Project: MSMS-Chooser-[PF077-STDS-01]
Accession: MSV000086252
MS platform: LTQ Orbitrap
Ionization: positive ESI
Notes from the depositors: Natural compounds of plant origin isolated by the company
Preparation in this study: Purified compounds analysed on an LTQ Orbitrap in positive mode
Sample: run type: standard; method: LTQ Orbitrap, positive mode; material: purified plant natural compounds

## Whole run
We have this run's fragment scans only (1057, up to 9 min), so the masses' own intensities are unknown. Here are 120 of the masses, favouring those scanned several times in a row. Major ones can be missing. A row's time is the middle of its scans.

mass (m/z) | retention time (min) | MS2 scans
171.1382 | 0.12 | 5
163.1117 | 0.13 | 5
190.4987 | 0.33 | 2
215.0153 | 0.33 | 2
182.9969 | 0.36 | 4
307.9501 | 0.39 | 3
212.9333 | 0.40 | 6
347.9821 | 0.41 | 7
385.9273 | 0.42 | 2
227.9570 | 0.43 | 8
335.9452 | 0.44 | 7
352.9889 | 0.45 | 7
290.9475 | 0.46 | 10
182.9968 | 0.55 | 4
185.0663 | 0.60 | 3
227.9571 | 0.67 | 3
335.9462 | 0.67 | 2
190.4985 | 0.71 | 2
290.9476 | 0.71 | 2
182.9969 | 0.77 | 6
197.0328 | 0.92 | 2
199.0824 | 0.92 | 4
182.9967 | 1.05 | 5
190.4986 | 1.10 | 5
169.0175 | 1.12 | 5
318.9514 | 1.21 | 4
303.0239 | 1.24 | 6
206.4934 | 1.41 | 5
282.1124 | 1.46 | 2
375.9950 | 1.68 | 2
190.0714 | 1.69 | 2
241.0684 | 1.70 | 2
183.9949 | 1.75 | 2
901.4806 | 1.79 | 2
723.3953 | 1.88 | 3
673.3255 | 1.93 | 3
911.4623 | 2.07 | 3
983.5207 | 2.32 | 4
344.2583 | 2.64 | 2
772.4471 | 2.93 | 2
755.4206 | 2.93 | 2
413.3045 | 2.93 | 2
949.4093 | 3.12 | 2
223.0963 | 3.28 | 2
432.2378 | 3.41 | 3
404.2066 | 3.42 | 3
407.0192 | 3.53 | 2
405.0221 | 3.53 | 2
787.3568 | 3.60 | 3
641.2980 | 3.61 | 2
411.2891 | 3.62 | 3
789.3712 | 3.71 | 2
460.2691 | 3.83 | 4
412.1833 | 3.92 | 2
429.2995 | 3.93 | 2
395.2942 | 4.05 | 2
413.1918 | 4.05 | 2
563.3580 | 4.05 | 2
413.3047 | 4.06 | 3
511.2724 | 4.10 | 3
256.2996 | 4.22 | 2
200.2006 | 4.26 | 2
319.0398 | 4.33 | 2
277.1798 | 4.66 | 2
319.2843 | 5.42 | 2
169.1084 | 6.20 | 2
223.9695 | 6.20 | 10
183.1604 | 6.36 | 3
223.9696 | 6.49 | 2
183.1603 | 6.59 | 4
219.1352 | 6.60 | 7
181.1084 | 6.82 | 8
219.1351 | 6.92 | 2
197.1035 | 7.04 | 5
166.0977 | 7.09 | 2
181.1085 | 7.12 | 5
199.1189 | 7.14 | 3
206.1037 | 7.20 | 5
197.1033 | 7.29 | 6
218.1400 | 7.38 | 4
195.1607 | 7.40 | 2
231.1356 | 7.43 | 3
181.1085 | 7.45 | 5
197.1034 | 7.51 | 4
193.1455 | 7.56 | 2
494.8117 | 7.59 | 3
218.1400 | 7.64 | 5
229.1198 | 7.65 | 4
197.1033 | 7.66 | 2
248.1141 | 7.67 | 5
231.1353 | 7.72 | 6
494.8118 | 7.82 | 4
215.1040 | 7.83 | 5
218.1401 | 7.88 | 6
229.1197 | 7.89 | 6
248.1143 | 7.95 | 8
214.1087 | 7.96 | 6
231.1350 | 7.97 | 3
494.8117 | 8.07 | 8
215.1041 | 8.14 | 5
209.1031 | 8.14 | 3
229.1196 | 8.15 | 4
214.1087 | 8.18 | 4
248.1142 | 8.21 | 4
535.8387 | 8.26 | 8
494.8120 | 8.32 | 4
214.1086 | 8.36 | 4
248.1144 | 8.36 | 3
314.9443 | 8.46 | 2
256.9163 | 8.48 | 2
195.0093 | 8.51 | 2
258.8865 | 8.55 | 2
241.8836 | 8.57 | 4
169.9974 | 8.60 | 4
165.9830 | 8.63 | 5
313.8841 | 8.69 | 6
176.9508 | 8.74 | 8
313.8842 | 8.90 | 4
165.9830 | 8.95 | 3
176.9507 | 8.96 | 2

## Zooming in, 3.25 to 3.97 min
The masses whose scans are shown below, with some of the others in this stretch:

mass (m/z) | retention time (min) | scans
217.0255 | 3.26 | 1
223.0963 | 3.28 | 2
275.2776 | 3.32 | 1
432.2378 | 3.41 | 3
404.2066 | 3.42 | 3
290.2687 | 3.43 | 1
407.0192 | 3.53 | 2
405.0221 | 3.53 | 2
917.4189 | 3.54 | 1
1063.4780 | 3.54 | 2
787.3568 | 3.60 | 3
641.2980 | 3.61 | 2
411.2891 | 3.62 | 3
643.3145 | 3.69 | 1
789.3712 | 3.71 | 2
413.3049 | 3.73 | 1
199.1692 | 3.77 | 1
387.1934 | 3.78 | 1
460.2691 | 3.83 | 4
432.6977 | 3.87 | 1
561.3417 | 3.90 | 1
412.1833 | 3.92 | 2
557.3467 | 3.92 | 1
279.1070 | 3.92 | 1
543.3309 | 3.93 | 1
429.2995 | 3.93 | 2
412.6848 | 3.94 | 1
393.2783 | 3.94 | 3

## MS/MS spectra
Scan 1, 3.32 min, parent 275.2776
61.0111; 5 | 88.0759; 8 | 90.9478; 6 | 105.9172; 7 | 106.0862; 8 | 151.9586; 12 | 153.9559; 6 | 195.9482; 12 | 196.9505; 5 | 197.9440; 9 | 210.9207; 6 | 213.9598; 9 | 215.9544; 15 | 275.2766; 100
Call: Formula: undetermined. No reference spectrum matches.

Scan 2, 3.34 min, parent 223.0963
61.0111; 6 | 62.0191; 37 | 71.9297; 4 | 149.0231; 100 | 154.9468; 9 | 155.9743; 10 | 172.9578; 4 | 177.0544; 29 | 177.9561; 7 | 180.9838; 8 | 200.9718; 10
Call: Likely Diethyl phthalate, CCOC(=O)c1ccccc1C(=O)OCC (C12H14O4, [M+H]+). Confidence 0.89. Likely class: Benzene and substituted derivatives.
Ranked candidates for C12H14O4 [M+H]+:
  Diethyl phthalate, CCOC(=O)c1ccccc1C(=O)OCC, p=0.89
  3,3-diethoxy-2-benzofuran-1-one, CCOC1(OCC)OC(=O)c2ccccc21, p=0.05
  something else, p=0.06
Fragment ions:
  149.0231 C8H5O3+ loss of C4H10O
  177.0544 C10H9O3+ loss of C2H6O

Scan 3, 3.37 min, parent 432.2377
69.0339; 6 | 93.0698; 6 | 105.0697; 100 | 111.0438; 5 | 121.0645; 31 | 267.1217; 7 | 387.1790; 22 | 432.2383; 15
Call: Tentative composition C24H34NO6+. Confidence 0.85.
Fragment ions:
  69.0339 C4H5O+
  93.0698 C7H9+
  105.0697 C8H9+
  111.0438 C6H7O2+
  121.0645 C8H9O+
  267.1217 C14H19O5+ loss of C10H15NO
  387.1790 C22H27O6+ loss of C2H7N
  432.2383 C24H34NO6+ (precursor)

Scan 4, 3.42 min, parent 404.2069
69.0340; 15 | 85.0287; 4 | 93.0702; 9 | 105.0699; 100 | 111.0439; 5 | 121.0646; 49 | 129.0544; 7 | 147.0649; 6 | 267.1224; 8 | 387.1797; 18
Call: Ion C22H30NO6+, likely [M+NH4]+ of C22H26O6; structure open. Confidence 0.97.
Ranked candidates for C22H26O6 [M+NH4]+:
  Cc1ccc(C2OC3COC(c4ccc(C)cc4)OC3C(C(O)CO)O2)cc1, p=0.47
  Cc1ccc(C2OCC(C(O)C(O)C3COC(c4ccc(C)cc4)O3)O2)cc1, p=0.09
  Cc1ccccc1C1OC2COC(c3ccccc3C)OC2C(C(O)CO)O1, p=0.04
  Cc1ccc(C2OCC(C3OC(c4ccc(C)cc4)OC3C(O)CO)O2)cc1, p=0.03
  something else, p=0.37
Fragment ions:
  69.0340 C4H5O+
  85.0287 C4H5O2+
  93.0702 C7H9+
  105.0699 C8H9+
  111.0439 C6H7O2+
  121.0646 C8H9O+
  129.0544 C6H9O3+
  147.0649 C6H11O4+
  267.1224 C14H19O5+ loss of C8H11NO
  387.1797 C22H27O6+ loss of NH3

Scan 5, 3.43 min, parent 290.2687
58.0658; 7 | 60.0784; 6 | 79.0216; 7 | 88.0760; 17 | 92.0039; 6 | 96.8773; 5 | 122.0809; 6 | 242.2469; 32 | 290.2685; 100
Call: [M+H]+ of C16H35NO3; a weak lead is N,N-bis(2-hydroxyethyl)dodecan-1-amine oxide, CCCCCCCCCCCC[N+]([O-])(CCO)CCO or something close to it. Confidence 0.63. Likely class: Organonitrogen compounds.
Fragment ions:
  58.0658 C3H8N+
  88.0760 C4H10NO+
  122.0809 C4H12NO3+ loss of C12H24
  242.2469 C15H32NO+ loss of CH4O2
  290.2685 C16H36NO3+ (precursor)

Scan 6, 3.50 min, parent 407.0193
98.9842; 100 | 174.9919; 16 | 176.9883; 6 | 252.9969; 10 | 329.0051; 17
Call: Formula candidates: C14H16O10PS+ 0.52. Top candidate: [M+H]+ of C14H15O10PS. If C14H16O10PS+: fragment formulas: 329.0051 C12H10O9P+, 174.9919 C2H7O7S+, 98.9842 H4O4P+. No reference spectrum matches.

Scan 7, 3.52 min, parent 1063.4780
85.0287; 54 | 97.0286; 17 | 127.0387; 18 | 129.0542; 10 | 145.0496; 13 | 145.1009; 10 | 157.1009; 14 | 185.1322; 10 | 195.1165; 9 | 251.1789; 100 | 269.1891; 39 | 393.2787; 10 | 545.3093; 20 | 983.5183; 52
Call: Small ions: 157.1009 C12H13+, 85.0287 C4H5O2+. Formula: undetermined. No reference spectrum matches.

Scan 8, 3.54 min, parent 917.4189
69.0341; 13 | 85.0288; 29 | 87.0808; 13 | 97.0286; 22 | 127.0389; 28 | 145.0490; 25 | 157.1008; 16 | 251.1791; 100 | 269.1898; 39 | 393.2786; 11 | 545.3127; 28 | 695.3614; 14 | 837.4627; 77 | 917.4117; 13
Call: Small ions: 85.0288 C4H5O2+. Formula: undetermined. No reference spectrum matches.

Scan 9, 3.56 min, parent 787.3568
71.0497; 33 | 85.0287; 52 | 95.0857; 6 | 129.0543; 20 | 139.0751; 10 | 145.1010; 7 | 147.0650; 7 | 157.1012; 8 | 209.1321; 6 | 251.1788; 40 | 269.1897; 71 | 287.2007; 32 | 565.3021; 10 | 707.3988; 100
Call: [M+H]+ of C38H58O15S; a weak lead is C=C1CCC2(OC1)OC1CC3C4CC=C5CC(O)CC(OC6OCC(OS(=O)(=O)O)C(O)C6OC6OC(C)C(O)C(O)C6O)C5(C)C4CCC3(C)C1C2C or something close to it. Confidence 0.51. Likely class: Steroids and steroid derivatives.
Ranked candidates for C38H58O15S [M+H]+:
  C=C1CCC2(OC1)OC1CC3C4CC=C5CC(O)CC(OC6OCC(OS(=O)(=O)O)C(O)C6OC6OC(C)C(O)C(O)C6O)C5(C)C4CCC3(C)C1C2C, p=0.43
  C=C1COC2(CC1O)OC1CC3C4CC=C5CC(O)CC(OC6OCC(S(=O)(=O)O)C(O)C6OC6OC(C)C(O)C(O)C6O)C5(C)C4CCC3(C)C1C2C, p=0.03
  something else, p=0.54
Fragment ions:
  71.0497 C4H7O+
  85.0287 C4H5O2+
  95.0857 C7H11+
  129.0543 C6H9O3+
  139.0751 C8H11O2+
  145.1010 C11H13+
  147.0650 C6H11O4+
  157.1012 C12H13+
  209.1321 C16H17+
  251.1788 C19H23+
  269.1897 C19H25O+
  287.2007 C19H27O2+
  707.3988 C38H59O12+ loss of SO3

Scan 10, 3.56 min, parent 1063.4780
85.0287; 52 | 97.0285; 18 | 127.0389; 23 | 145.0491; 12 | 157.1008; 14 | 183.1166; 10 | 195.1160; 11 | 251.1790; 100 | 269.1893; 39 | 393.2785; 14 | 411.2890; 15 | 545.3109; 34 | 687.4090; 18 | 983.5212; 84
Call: Small ions: 85.0287 C4H5O2+. Formula: undetermined. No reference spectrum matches.

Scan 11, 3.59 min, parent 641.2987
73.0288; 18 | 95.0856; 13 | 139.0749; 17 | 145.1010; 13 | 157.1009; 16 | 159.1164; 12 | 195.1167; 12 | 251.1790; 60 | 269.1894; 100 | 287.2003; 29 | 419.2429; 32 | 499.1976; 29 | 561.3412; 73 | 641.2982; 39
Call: Ion C32H49O11S+, likely [M+H]+ of C32H48O11S; structure open. Confidence 0.72.
Fragment ions:
  73.0288 C3H5O2+
  95.0856 C7H11+
  139.0749 C8H11O2+
  145.1010 C11H13+
  157.1009 C12H13+
  159.1164 C12H15+
  195.1167 C15H15+
  251.1790 C19H23+
  269.1894 C19H25O+
  287.2003 C19H27O2+
  499.1976 C24H35O9S+ loss of C8H14O2
  561.3412 C32H49O8+ loss of SO3
  641.2982 C32H49O11S+ (precursor)

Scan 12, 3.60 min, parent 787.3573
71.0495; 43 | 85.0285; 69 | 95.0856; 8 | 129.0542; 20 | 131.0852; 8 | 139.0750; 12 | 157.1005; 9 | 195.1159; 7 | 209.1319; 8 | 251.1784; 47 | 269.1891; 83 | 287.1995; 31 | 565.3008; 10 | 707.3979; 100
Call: [M+H]+ of C38H58O15S; a weak lead is C=C1CCC2(OC1)OC1CC3C4CC=C5CC(O)CC(OC6OCC(OS(=O)(=O)O)C(O)C6OC6OC(C)C(O)C(O)C6O)C5(C)C4CCC3(C)C1C2C or something close to it. Confidence 0.51. Likely class: Steroids and steroid derivatives.
Ranked candidates for C38H58O15S [M+H]+:
  C=C1CCC2(OC1)OC1CC3C4CC=C5CC(O)CC(OC6OCC(OS(=O)(=O)O)C(O)C6OC6OC(C)C(O)C(O)C6O)C5(C)C4CCC3(C)C1C2C, p=0.43
  C=C1COC2(CC1O)OC1CC3C4CC=C5CC(O)CC(OC6OCC(S(=O)(=O)O)C(O)C6OC6OC(C)C(O)C(O)C6O)C5(C)C4CCC3(C)C1C2C, p=0.03
  something else, p=0.54
Fragment ions:
  71.0495 C4H7O+
  85.0285 C4H5O2+
  95.0856 C7H11+
  129.0542 C6H9O3+
  131.0852 C10H11+
  139.0750 C8H11O2+
  157.1005 C12H13+
  195.1159 C15H15+
  209.1319 C16H17+
  251.1784 C19H23+
  269.1891 C19H25O+
  287.1995 C19H27O2+
  707.3979 C38H59O12+ loss of SO3

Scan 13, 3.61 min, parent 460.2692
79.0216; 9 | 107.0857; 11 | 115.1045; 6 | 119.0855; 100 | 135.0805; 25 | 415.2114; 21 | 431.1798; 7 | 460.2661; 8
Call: Neutral losses: C2H7N to 415.2114. Small ions: 119.0855 C9H11+, 107.0857 C8H11+. Formula: undetermined. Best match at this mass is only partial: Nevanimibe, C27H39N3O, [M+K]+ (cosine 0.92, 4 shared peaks).

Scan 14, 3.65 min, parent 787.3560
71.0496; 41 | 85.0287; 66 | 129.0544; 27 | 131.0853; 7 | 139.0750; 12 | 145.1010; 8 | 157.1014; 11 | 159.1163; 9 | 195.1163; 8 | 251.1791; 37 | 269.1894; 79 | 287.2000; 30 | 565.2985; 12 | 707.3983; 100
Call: [M+H]+ of C38H58O15S; a weak lead is C=C1CCC2(OC1)OC1CC3C4CC=C5CC(O)CC(OC6OCC(OS(=O)(=O)O)C(O)C6OC6OC(C)C(O)C(O)C6O)C5(C)C4CCC3(C)C1C2C or something close to it. Confidence 0.51. Likely class: Steroids and steroid derivatives.
Ranked candidates for C38H58O15S [M+H]+:
  C=C1CCC2(OC1)OC1CC3C4CC=C5CC(O)CC(OC6OCC(OS(=O)(=O)O)C(O)C6OC6OC(C)C(O)C(O)C6O)C5(C)C4CCC3(C)C1C2C, p=0.43
  C=C1COC2(CC1O)OC1CC3C4CC=C5CC(O)CC(OC6OCC(S(=O)(=O)O)C(O)C6OC6OC(C)C(O)C(O)C6O)C5(C)C4CCC3(C)C1C2C, p=0.03
  something else, p=0.54
Fragment ions:
  71.0496 C4H7O+
  85.0287 C4H5O2+
  129.0544 C6H9O3+
  131.0853 C10H11+
  139.0750 C8H11O2+
  145.1010 C11H13+
  157.1014 C12H13+
  159.1163 C12H15+
  195.1163 C15H15+
  251.1791 C19H23+
  269.1894 C19H25O+
  287.2000 C19H27O2+
  565.2985 C30H45O10+
  707.3983 C38H59O12+ loss of SO3

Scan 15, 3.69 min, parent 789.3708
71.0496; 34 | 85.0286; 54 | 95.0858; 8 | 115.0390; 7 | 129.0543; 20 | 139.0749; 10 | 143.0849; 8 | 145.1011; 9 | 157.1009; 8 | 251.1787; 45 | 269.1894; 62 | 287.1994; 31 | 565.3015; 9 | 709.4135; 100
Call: Tentative composition C38H61O15S+. Confidence 0.87.
Fragment ions:
  71.0496 C4H7O+
  85.0286 C4H5O2+
  95.0858 C7H11+
  115.0390 C5H7O3+
  129.0543 C6H9O3+
  139.0749 C8H11O2+
  143.0849 C11H11+
  145.1011 C11H13+
  157.1009 C12H13+
  251.1787 C19H23+
  269.1894 C19H25O+
  287.1994 C19H27O2+
  709.4135 C38H61O12+ loss of SO3

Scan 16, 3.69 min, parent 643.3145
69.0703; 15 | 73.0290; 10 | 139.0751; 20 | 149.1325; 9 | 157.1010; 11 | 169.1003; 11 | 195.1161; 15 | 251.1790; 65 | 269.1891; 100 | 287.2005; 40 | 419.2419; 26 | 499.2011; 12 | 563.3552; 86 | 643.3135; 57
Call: Ion C32H51O11S+, likely [M+H]+ of C32H50O11S; structure open. Confidence 0.92. Likely class: Steroids and steroid derivatives.
Fragment ions:
  69.0703 C5H9+
  73.0290 C3H5O2+
  139.0751 C8H11O2+
  149.1325 C11H17+
  157.1010 C12H13+
  169.1003 C13H13+
  195.1161 C15H15+
  251.1790 C19H23+
  269.1891 C19H25O+
  287.2005 C19H27O2+
  419.2419 C24H35O6+
  499.2011 C24H35O9S+ loss of C8H16O2
  563.3552 C32H51O8+ loss of SO3
  643.3135 C32H51O11S+ (precursor)

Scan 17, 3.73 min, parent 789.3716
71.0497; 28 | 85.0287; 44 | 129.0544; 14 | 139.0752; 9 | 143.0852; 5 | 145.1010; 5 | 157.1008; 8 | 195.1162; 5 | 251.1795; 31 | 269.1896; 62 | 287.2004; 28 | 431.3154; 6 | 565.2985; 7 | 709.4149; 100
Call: Tentative composition C38H61O15S+. Confidence 0.87.
Fragment ions:
  71.0497 C4H7O+
  85.0287 C4H5O2+
  129.0544 C6H9O3+
  139.0752 C8H11O2+
  143.0852 C11H11+
  145.1010 C11H13+
  157.1008 C12H13+
  195.1162 C15H15+
  251.1795 C19H23+
  269.1896 C19H25O+
  287.2004 C19H27O2+
  565.2985 C30H45O10+
  709.4149 C38H61O12+ loss of SO3

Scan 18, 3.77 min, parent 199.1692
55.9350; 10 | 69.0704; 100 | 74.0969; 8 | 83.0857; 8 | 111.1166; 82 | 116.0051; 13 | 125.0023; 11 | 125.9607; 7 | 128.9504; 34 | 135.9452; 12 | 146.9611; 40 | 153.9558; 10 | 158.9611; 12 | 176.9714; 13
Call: Ion C12H23O2+, likely [M+H]+ of C12H22O2; structure open. Confidence 0.87.
Fragment ions:
  69.0704 C5H9+ loss of C7H14O2
  83.0857 C6H11+ loss of C6H12O2
  111.1166 C8H15+ loss of C4H8O2

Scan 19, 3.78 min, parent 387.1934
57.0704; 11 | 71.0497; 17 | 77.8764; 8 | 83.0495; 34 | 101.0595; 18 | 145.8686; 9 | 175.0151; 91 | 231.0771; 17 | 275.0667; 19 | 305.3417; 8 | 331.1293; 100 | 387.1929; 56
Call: Tentative composition C21H27N2O5+. Confidence 0.75.
Fragment ions:
  57.0704 C4H9+
  71.0497 C4H7O+
  83.0495 C5H7O+
  101.0595 C5H9O2+
  231.0771 C12H11N2O3+ loss of C9H16O2
  275.0667 C13H11N2O5+ loss of C8H16
  331.1293 C17H19N2O5+ loss of C4H8
  387.1929 C21H27N2O5+ (precursor)

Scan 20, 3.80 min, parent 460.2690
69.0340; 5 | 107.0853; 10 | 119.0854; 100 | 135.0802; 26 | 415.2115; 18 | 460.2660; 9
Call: Neutral losses: C2H7N to 415.2115. Small ions: 119.0854 C9H11+, 107.0853 C8H11+. Formula candidates: C26H38NO6+ 0.39. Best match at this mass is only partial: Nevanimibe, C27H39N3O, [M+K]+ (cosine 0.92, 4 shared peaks).

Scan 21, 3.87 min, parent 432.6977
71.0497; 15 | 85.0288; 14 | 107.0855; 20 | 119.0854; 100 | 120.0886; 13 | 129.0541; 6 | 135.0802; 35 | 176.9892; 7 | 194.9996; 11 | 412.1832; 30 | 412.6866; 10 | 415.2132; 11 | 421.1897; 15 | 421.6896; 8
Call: Small ions: 119.0854 C9H11+, 107.0855 C8H11+, 85.0288 C4H5O2+. Formula: undetermined. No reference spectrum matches.

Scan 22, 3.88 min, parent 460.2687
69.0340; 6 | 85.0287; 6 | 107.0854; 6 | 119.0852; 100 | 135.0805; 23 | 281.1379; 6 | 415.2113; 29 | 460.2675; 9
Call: Neutral losses: C2H7N to 415.2113. Small ions: 107.0854 C8H11+, 85.0287 C4H5O2+. Formula candidates: C26H38NO6+ 0.32. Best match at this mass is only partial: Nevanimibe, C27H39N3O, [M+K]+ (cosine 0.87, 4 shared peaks).

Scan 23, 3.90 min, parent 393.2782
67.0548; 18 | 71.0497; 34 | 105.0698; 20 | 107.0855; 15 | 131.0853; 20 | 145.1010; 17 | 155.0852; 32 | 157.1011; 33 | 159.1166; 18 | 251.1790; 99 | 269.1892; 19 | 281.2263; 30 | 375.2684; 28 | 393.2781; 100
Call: Ion formula C27H37O2+; adduct and structure open. Confidence 0.99.
Fragment ions:
  67.0548 C5H7+
  71.0497 C4H7O+
  105.0698 C8H9+
  107.0855 C8H11+
  131.0853 C10H11+
  145.1010 C11H13+
  155.0852 C12H11+
  157.1011 C12H13+
  159.1166 C12H15+
  251.1790 C19H23+ loss of C8H14O2
  269.1892 C19H25O+ loss of C8H12O
  281.2263 C21H29+ loss of C6H8O2
  375.2684 C27H35O+ loss of H2O
  393.2781 C27H37O2+ (precursor)

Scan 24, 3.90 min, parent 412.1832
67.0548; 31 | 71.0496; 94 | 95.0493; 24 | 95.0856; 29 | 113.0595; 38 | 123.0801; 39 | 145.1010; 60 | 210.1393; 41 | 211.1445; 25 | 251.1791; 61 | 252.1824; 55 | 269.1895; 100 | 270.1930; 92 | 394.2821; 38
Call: Small ions: 145.1010 C11H13+, 95.0856 C7H11+, 67.0548 C5H7+. Formula: undetermined. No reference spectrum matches.

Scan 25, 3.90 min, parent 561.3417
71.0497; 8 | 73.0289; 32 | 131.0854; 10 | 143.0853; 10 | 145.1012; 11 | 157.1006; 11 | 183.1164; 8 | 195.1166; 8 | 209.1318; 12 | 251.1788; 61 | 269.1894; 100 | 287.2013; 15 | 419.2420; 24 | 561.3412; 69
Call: Ion C32H49O8+, likely [M+H]+ of C32H48O8; structure open. Confidence 0.93.
Ranked candidates for C32H48O8 [M+H]+:
  C=C1CCC2(OC1)OC1CC3C4CC=C5CC(OC6OCC(O)C(O)C6O)CC(O)C5(C)C4CCC3(C)C1C2C, p=0.07
  C=C1CCC2(OC1)OC1CC3C4CC=C5CC(O)CC(OC6OCC(O)C(O)C6O)C5(C)C4CCC3(C)C1C2C, p=0.06
  something else, p=0.87
Fragment ions:
  71.0497 C4H7O+
  73.0289 C3H5O2+
  131.0854 C10H11+
  143.0853 C11H11+
  145.1012 C11H13+
  157.1006 C12H13+
  183.1164 C14H15+
  195.1166 C15H15+
  209.1318 C16H17+
  251.1788 C19H23+
  269.1894 C19H25O+
  287.2013 C19H27O2+
  419.2420 C24H35O6+ loss of C8H14O2
  561.3412 C32H49O8+ (precursor)

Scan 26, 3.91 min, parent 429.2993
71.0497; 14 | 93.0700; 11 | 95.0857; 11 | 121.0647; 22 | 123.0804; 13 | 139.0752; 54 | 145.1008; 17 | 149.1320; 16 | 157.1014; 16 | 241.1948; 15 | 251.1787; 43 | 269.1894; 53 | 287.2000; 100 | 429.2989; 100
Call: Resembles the [M+H]+ spectrum of Ruscogenin (CC1CCC2(OC1)OC1CC3C4CC=C5CC(O)CC(O)C5(C)C4CCC3(C)C1C2C, m/z 431.3156); the precursor differs by -H2. So [M+H]+ of C27H40O4. Reads as two fewer hydrogens (one more ring or double bond). Treat the relationship as a lead only.
Fragment ions:
  93.0700 C7H9+
  95.0857 C7H11+
  121.0647 C8H9O+
  139.0752 C8H11O2+
  145.1008 C11H13+
  149.1320 C11H17+
  157.1014 C12H13+
  241.1948 C18H25+ loss of C9H16O4
  251.1787 C19H23+ loss of C8H18O4
  269.1894 C19H25O+ loss of C8H16O3
  287.2000 C19H27O2+ loss of C8H14O2
  429.2989 C27H41O4+ (precursor)

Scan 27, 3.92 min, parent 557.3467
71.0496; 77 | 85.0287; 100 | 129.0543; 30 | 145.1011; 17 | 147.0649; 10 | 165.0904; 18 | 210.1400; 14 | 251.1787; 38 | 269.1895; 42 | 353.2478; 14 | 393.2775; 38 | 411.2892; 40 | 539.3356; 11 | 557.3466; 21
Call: Ion C33H49O7+, likely [M+H]+ of C33H48O7; structure open. Confidence 0.83. Likely class: Steroids and steroid derivatives.
Fragment ions:
  71.0496 C4H7O+
  85.0287 C4H5O2+
  129.0543 C6H9O3+
  145.1011 C11H13+
  147.0649 C6H11O4+
  165.0904 C10H13O2+
  251.1787 C19H23+
  269.1895 C19H25O+
  353.2478 C24H33O2+
  393.2775 C27H37O2+ loss of C6H12O5
  411.2892 C27H39O3+ loss of C6H10O4
  539.3356 C33H47O6+ loss of H2O
  557.3466 C33H49O7+ (precursor)

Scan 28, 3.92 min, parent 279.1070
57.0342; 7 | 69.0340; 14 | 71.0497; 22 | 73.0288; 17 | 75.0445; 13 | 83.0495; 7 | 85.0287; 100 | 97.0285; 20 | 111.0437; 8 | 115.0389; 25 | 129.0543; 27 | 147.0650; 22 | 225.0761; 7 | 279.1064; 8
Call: Ion formula C11H19O8+; adduct and structure open. Confidence 0.99. Likely class: Organooxygen compounds.
Ranked candidates for C11H20O9 [M+H-H2O]+:
  CC1OC(OC2C(O)OCC(O)C2O)C(O)C(O)C1O, p=0.11
  something else, p=0.89
Fragment ions:
  57.0342 C3H5O+
  69.0340 C4H5O+
  71.0497 C4H7O+
  73.0288 C3H5O2+
  75.0445 C3H7O2+
  83.0495 C5H7O+ loss of C6H12O7
  85.0287 C4H5O2+ loss of C7H14O6
  97.0285 C5H5O2+ loss of C6H14O6
  111.0437 C6H7O2+ loss of C5H12O6
  115.0389 C5H7O3+ loss of C6H12O5
  129.0543 C6H9O3+ loss of C5H10O5
  147.0650 C6H11O4+ loss of C5H8O4
  225.0761 C11H13O5+ loss of 3 H2O
  279.1064 C11H19O8+ (precursor)

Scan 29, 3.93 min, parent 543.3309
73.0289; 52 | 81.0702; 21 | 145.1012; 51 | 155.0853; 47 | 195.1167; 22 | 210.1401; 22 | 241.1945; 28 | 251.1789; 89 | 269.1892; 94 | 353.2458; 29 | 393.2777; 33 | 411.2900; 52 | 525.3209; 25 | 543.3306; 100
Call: Comes out with scan 25, and the two masses fit one molecule, C32H48O8, as [M+H]+ there and [M+H-H2O]+ here. The ion is then C32H47O7+.
Fragment ions:
  73.0289 C3H5O2+
  81.0702 C6H9+
  145.1012 C11H13+
  155.0853 C12H11+
  195.1167 C15H15+
  241.1945 C18H25+
  251.1789 C19H23+
  269.1892 C19H25O+
  353.2458 C24H33O2+ loss of C8H14O5
  393.2777 C27H37O2+ loss of C5H10O5
  411.2900 C27H39O3+ loss of C5H8O4
  525.3209 C32H45O6+ loss of H2O
  543.3306 C32H47O7+ (precursor)

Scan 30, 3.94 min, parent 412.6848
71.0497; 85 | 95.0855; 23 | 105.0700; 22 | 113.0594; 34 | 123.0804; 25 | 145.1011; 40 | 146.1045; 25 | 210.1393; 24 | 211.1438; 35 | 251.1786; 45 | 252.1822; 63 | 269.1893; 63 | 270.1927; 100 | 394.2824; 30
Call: Small ions: 145.1011 C11H13+, 105.0700 C8H9+, 95.0855 C7H11+. Formula: undetermined. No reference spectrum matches.

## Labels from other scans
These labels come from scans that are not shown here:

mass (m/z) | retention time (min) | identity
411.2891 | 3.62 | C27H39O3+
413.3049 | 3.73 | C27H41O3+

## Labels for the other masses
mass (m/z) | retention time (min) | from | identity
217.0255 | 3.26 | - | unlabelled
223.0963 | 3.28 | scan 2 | likely Diethyl phthalate, C12H14O4 [M+H]+, usually a lab contaminant
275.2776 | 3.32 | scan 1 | unlabelled
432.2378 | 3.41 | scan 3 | tentatively C24H34NO6+
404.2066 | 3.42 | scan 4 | probably C22H26O6 [M+NH4]+
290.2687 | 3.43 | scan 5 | tentatively N,N-bis(2-hydroxyethyl)dodecan-1-amine oxide or an isomer, C16H35NO3 [M+H]+, usually a lab contaminant
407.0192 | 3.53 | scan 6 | unlabelled
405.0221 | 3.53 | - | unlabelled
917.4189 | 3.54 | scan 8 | unlabelled
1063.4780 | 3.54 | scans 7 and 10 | unlabelled
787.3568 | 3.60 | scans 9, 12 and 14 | tentatively C=C1CCC2(OC1)OC1CC3C4CC=C5CC(O)CC(OC6OCC(OS(=O)(=O)O)C(O)C6OC6OC(C)C(O)C(O)C6O)C5(C)C4CCC3(C)C1C2C or an isomer, C38H58O15S [M+H]+
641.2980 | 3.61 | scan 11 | probably C32H48O11S [M+H]+
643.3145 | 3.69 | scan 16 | probably C32H50O11S [M+H]+
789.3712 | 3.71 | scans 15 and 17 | tentatively C38H61O15S+
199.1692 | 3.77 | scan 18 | probably C12H22O2 [M+H]+
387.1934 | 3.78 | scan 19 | tentatively C21H27N2O5+
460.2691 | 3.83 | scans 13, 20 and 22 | unlabelled
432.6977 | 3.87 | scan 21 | unlabelled
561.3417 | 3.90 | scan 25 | probably C32H48O8 [M+H]+
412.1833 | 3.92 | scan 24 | unlabelled
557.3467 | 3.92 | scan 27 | probably C33H48O7 [M+H]+
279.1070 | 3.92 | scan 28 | C11H19O8+
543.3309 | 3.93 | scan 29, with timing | probably [M+H-H2O]+ of the molecule that gives 561.3417 (C32H48O8)
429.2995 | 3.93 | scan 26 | probably C27H40O4 [M+H]+
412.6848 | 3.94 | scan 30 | unlabelled
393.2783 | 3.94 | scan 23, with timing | probably [M+H-2H2O]+ of the molecule that gives 429.2995 (C27H40O4)

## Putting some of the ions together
- At 3.90 min, 2 masses probably come from one molecule, C32H48O8: 561.3417 [M+H]+ and 543.3309 [M+H-H2O]+.
- At 3.93 min, 2 masses probably come from one molecule, C27H40O4: 429.2995 [M+H]+ and 393.2783 [M+H-2H2O]+.